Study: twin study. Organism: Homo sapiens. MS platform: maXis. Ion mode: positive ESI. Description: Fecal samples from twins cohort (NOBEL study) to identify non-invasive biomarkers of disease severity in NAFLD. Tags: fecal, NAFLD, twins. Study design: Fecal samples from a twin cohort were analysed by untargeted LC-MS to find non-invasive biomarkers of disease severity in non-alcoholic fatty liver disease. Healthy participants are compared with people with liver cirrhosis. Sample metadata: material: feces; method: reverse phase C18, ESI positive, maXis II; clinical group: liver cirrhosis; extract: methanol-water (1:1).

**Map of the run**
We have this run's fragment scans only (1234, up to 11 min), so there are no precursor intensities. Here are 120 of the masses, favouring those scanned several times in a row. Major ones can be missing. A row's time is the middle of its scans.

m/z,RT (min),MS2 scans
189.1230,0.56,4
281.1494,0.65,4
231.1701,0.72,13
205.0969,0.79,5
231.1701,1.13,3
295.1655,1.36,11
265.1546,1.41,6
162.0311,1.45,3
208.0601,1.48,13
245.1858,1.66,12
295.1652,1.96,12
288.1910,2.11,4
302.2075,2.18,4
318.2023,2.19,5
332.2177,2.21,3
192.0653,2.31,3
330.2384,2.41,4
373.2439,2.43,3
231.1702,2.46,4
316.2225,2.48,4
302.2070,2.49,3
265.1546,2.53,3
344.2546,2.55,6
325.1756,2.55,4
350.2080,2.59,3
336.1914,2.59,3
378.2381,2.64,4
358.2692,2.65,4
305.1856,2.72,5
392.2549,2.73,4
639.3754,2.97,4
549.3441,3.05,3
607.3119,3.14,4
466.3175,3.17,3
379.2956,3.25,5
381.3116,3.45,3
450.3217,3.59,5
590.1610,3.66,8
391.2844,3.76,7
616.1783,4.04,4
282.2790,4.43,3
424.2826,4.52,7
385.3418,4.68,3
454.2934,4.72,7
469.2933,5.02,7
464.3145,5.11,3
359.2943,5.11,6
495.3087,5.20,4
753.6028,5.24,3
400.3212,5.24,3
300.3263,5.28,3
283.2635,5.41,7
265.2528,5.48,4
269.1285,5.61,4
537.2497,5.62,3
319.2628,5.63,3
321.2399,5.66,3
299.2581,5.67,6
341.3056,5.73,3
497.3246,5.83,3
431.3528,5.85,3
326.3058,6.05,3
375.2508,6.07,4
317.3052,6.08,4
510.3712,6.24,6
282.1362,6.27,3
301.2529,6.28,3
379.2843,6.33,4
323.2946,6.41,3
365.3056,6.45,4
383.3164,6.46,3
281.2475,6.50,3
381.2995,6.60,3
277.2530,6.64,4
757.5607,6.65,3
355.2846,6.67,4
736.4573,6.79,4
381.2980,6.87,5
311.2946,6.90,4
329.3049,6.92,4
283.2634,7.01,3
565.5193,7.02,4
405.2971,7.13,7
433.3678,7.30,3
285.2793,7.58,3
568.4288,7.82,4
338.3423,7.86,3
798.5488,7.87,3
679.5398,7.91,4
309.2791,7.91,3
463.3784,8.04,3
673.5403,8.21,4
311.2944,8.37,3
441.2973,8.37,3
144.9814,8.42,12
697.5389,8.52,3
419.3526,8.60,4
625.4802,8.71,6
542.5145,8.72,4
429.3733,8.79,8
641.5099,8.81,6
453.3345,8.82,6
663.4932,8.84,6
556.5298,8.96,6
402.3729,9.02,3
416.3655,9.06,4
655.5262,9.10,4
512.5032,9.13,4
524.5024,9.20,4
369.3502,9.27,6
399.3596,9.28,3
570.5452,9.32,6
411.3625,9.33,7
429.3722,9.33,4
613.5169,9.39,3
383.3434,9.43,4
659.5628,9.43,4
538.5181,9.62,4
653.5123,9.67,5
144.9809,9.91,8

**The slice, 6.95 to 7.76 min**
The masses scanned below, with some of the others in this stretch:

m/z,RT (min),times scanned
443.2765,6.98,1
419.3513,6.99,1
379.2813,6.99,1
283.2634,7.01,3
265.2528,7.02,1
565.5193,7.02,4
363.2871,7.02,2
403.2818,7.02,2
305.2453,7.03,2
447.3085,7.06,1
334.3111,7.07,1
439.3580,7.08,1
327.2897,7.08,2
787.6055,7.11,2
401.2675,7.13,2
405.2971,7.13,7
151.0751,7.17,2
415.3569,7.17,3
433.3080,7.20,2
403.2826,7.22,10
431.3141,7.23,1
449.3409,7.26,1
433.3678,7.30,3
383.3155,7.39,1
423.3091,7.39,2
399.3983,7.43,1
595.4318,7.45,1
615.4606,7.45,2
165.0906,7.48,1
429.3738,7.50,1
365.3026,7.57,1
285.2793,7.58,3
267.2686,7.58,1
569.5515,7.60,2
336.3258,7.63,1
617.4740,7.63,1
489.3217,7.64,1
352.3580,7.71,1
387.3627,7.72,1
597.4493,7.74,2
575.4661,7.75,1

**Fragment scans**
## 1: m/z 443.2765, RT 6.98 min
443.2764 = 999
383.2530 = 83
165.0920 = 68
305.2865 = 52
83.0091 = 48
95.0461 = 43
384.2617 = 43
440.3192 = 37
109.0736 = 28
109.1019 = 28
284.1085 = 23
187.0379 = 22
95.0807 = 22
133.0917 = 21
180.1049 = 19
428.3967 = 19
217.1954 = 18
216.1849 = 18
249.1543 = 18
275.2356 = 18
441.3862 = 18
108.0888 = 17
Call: Mass differences fit C2H4O2 to 383.2530. Formula: undetermined. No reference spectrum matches.

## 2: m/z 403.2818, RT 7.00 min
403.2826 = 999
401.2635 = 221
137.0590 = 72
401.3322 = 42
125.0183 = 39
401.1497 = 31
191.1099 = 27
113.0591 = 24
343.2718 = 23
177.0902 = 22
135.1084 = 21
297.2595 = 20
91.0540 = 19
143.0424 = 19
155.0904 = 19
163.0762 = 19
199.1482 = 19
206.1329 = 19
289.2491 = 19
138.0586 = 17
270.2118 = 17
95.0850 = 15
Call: Low-mass fragments fit 113.0591 C6H9O2+, 95.0850 C7H11+, 91.0540 C7H7+. Formula: undetermined. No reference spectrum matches.

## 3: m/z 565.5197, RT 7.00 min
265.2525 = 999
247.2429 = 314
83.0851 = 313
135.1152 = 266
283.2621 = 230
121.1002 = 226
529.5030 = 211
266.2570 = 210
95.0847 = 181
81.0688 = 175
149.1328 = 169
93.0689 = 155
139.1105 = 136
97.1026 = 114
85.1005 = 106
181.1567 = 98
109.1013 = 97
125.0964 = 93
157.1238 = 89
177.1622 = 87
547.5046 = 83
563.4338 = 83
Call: Composition C36H69O4+; not identified further.

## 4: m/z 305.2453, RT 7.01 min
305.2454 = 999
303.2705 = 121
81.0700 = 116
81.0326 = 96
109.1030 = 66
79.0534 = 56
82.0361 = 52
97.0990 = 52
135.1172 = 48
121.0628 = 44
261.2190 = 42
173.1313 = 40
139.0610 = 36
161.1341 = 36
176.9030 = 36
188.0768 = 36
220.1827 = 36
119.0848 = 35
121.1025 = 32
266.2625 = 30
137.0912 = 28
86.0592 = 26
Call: Best ion formula, uncertain: C18H34NaO2+. This scan alone may not settle the call.

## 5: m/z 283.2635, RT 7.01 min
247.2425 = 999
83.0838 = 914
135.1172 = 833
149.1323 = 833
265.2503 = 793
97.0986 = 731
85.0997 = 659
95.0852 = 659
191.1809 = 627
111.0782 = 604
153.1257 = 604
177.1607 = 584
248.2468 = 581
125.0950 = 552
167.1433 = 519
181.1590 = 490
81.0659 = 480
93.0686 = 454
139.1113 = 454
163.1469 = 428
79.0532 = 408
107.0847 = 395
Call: Composition C18H35O2+; not identified further. This scan alone may not settle the call.

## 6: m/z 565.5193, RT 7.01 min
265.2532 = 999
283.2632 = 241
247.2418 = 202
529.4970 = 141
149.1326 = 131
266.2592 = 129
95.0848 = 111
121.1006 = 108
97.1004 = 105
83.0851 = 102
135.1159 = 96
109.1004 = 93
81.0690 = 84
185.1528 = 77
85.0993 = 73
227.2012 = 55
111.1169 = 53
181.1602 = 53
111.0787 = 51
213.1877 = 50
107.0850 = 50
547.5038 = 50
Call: Composition C36H69O4+; not identified further.

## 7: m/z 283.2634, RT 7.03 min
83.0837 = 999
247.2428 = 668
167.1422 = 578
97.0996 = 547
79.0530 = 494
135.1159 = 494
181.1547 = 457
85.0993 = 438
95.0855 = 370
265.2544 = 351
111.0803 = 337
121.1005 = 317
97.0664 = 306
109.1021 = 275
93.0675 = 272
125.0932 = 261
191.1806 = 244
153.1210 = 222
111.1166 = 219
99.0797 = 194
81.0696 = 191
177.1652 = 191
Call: Composition C18H35O2+; not identified further. This scan alone may not settle the call. Some main peaks are unassigned, so the spectrum may be mixed.

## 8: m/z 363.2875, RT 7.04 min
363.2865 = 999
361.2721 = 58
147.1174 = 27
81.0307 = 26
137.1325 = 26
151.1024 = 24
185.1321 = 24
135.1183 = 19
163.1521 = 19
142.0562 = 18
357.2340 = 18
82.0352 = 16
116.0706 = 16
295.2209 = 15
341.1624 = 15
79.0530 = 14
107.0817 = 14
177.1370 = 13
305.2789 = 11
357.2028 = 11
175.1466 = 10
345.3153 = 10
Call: Low-mass fragments fit 137.1325 C10H17+, 116.0706 C5H10NO2+. Formula: undetermined. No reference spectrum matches.

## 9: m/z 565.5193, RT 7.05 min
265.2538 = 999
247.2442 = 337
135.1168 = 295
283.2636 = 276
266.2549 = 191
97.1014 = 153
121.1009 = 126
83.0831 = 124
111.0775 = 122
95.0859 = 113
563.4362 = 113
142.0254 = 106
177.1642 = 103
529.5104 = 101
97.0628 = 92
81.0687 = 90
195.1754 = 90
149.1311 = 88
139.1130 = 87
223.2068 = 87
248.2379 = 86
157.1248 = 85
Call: Composition C36H69O4+; not identified further. This scan alone may not settle the call.

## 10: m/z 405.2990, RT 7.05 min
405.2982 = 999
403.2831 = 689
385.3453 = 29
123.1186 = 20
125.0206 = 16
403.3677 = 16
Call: Tentative formulas, best first: C25H41O4+, score 0.68. If right, neutral C25H40O4, [M+H]+. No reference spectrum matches.

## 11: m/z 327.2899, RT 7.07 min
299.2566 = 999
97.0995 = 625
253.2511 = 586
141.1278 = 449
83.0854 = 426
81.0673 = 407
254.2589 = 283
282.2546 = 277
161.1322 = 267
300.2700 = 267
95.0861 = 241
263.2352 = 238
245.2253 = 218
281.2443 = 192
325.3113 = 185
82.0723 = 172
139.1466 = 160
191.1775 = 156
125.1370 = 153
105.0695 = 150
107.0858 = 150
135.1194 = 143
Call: Best ion formula, uncertain: C20H39O3+.
Peaks:
83.0854 C6H11+
95.0861 C7H11+
105.0695 C8H9+
107.0858 C8H11+
139.1466 C10H19+
141.1278 C9H17O+
161.1322 C12H17+
245.2253 C18H29+
253.2511 C17H33O+ loss of C3H6O2
263.2352 C18H31O+
299.2566 C18H35O3+ loss of C2H4

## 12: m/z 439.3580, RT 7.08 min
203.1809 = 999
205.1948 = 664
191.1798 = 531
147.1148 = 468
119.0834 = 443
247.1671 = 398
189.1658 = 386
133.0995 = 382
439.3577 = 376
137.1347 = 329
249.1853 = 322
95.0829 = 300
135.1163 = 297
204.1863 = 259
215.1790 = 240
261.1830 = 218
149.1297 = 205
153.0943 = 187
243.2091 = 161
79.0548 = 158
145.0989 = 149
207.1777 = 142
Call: Best ion formula, uncertain: C30H47O2+.

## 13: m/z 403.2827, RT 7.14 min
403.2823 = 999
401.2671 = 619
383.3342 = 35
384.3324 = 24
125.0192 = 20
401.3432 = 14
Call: Tentative formulas, best first: C25H39O4+, score 0.21. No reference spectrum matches.

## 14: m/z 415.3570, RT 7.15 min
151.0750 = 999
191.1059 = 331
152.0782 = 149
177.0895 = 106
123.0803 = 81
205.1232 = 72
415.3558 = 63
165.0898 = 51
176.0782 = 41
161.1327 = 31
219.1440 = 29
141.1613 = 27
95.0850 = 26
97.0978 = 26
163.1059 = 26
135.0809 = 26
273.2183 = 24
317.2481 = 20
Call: Best ion formula, uncertain: C28H47O2+. Class: Prenol lipids.
Chance of each structure for C28H46O2 [M+H]+:
CC(C)=CCCC(C)CCCC(C)CCCC1(C)CCc2cc(O)c(C)c(C)c2O1 0.28
CC(C)=CCCC(C)CCCC(C)CCCC1(C)CCc2c(C)c(O)cc(C)c2O1 0.13
not listed 0.59
Peaks:
123.0803 C8H11O+
151.0750 C9H11O2+
165.0898 C10H13O2+
177.0895 C11H13O2+
191.1059 C12H15O2+
415.3558 C28H47O2+ (precursor)

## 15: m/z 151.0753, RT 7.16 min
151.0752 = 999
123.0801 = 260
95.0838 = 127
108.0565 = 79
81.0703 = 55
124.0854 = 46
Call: Ion C9H11O2+, likely [M+H]+ of C9H10O2; structure open.
Chance of each structure for C9H10O2 [M+H]+:
3-(3-methyl-2-oxocyclopent-3-en-1-ylidene)propanal, CC1=CCC(=CCC=O)C1=O 0.24
3-methyl-5,6-dihydro-4H-1-benzofuran-2-one, CC1=C2CCCC=C2OC1=O 0.11
2-Ethyl-4-(2-furanyl)-2-propenal, CCC(C=O)=Cc1ccco1 0.08
(3,5-dimethylphenyl) formate, Cc1cc(C)cc(OC=O)c1 0.07
not listed 0.50
Peaks:
81.0703 C6H9+ loss of C3H2O2
108.0565 C7H8O+•
123.0801 C8H11O+ loss of CO
151.0752 C9H11O2+ (precursor)

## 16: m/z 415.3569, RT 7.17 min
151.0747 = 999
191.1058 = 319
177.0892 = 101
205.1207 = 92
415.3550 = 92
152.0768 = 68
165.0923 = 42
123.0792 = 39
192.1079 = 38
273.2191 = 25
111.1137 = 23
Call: Ion C28H47O2+, likely [M+H]+ of C28H46O2; structure open. Class: Prenol lipids.
Chance of each structure for C28H46O2 [M+H]+:
CC(C)=CCCC(C)CCCC(C)CCCC1(C)CCc2cc(O)c(C)c(C)c2O1 0.28
CC(C)=CCCC(C)CCCC(C)CCCC1(C)CCc2c(C)c(O)cc(C)c2O1 0.13
not listed 0.59
Peaks:
151.0747 C9H11O2+
191.1058 C12H15O2+
205.1207 C13H17O2+
415.3550 C28H47O2+ (precursor)

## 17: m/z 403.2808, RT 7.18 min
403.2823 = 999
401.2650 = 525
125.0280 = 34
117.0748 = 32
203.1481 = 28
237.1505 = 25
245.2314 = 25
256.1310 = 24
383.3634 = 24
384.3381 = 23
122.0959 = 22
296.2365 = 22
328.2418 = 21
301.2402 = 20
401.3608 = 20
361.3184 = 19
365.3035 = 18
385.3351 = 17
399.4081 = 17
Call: Best ion formula, uncertain: C23H40NaO4+. This scan alone may not settle the call.

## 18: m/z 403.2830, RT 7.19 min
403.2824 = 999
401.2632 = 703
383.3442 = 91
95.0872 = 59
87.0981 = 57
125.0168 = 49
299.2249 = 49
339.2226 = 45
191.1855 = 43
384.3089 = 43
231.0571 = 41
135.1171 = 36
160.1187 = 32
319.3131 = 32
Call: Best ion formula, uncertain: C23H40NaO4+. This scan alone may not settle the call.

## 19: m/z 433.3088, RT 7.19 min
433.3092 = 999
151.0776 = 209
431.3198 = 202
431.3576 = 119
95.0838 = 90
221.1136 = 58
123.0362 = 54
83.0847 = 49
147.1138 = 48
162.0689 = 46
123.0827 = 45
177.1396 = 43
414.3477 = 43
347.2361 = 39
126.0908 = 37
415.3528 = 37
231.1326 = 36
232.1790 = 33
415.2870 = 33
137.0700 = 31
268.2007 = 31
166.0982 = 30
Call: Low-mass fragments fit 137.0700 C7H9N2O+, 126.0908 C7H12NO+, 83.0847 C6H11+. Formula: undetermined. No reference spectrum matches.

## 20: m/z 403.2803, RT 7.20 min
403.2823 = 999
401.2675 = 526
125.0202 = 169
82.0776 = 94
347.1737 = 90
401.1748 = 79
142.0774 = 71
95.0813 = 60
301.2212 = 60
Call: Best ion formula, uncertain: C23H40NaO4+. This scan alone may not settle the call.

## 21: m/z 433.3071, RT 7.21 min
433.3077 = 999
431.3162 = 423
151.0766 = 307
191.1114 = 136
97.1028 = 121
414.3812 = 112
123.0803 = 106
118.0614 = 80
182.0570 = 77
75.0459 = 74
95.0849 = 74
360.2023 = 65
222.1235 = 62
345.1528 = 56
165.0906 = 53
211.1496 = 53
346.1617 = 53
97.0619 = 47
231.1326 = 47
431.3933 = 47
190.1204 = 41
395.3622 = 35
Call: Low-mass fragments fit 165.0906 C10H13O2+, 123.0803 C8H11O+, 95.0849 C7H11+. Formula: undetermined. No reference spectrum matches.

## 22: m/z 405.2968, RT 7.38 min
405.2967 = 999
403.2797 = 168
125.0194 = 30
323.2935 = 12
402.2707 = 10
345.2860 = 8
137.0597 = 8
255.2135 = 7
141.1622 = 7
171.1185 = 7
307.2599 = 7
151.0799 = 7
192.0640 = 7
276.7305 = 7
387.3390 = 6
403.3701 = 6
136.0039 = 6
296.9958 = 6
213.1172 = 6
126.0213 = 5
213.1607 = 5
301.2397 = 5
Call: Composition C23H42NaO4+; not identified further. This ion alone may not settle the call.

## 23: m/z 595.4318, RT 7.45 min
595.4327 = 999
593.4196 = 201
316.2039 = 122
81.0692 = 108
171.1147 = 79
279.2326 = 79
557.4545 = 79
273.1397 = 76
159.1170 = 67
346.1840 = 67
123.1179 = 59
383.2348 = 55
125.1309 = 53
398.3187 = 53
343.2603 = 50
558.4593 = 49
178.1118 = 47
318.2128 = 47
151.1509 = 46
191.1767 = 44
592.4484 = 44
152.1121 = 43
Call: Best ion formula, uncertain: C36H60NaO5+. This ion alone may not settle the call.

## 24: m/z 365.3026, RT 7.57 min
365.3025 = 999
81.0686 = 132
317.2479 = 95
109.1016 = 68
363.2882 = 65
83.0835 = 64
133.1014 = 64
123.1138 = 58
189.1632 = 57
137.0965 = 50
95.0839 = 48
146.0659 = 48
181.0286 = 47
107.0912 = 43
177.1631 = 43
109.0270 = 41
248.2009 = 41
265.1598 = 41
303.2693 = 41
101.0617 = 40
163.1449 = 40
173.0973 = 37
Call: Formula: undetermined. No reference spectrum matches.

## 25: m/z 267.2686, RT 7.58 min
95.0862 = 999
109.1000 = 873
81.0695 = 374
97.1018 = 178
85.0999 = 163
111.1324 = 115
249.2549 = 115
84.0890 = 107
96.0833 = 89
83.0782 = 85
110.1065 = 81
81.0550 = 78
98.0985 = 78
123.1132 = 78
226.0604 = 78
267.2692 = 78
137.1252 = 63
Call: Best ion formula, uncertain: C18H35O+. This ion alone may not settle the call.

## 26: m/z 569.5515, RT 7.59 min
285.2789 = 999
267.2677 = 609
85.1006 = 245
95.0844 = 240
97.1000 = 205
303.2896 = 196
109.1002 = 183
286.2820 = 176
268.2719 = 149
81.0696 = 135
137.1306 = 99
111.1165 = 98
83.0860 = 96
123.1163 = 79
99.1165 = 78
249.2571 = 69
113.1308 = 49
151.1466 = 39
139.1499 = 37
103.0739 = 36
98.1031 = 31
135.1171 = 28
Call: Composition C36H73O4+; not identified further.
Peaks:
81.0696 C6H9+
83.0860 C6H11+
85.1006 C6H13+
95.0844 C7H11+
97.1000 C7H13+
99.1165 C7H15+
109.1002 C8H13+
111.1165 C8H15+
123.1163 C9H15+
249.2571 C18H33+
267.2677 C18H35O+

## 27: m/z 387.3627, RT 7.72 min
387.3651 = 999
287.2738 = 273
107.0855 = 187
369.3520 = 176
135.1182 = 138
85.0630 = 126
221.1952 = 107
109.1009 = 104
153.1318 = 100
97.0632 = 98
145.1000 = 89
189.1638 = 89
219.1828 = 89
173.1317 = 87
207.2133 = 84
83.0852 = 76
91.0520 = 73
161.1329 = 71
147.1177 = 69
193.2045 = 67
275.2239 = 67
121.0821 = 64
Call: Low-mass fragments fit 173.1317 C13H17+, 145.1000 C11H13+, 109.1009 C8H13+, 107.0855 C8H11+, 83.0852 C6H11+. Formula: undetermined. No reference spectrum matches.

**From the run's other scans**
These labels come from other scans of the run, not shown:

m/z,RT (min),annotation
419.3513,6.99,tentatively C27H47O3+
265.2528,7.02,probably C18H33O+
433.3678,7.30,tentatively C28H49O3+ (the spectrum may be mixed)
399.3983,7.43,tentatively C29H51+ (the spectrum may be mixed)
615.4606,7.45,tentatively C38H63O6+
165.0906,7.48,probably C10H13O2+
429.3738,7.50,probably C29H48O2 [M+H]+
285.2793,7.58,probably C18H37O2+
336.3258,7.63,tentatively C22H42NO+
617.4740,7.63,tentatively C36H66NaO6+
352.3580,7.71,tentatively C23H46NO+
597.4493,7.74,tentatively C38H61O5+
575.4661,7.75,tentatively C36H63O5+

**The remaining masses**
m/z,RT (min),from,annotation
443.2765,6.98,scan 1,not assigned
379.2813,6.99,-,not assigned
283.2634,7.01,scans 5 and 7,probably C18H35O2+
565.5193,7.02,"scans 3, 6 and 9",probably C36H69O4+
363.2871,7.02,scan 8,not assigned
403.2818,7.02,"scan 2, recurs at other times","not assigned (perhaps background, or a peak's tail)"
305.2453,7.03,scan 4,tentatively C18H34NaO2+
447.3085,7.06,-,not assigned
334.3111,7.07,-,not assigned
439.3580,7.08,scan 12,tentatively C30H47O2+
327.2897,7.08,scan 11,tentatively C20H39O3+
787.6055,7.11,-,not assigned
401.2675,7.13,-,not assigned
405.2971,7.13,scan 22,probably C23H42NaO4+
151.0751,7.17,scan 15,probably C9H10O2 [M+H]+
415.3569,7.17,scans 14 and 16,probably C28H46O2 [M+H]+
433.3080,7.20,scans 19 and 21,not assigned
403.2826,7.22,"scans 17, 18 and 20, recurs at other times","tentatively C23H40NaO4+ (perhaps background, or a peak's tail)"
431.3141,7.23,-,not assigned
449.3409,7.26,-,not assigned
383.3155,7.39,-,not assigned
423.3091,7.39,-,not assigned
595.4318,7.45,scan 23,tentatively C36H60NaO5+
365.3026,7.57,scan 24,not assigned
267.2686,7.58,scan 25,tentatively C18H35O+
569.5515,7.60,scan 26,C36H73O4+
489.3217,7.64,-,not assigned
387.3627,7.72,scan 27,not assigned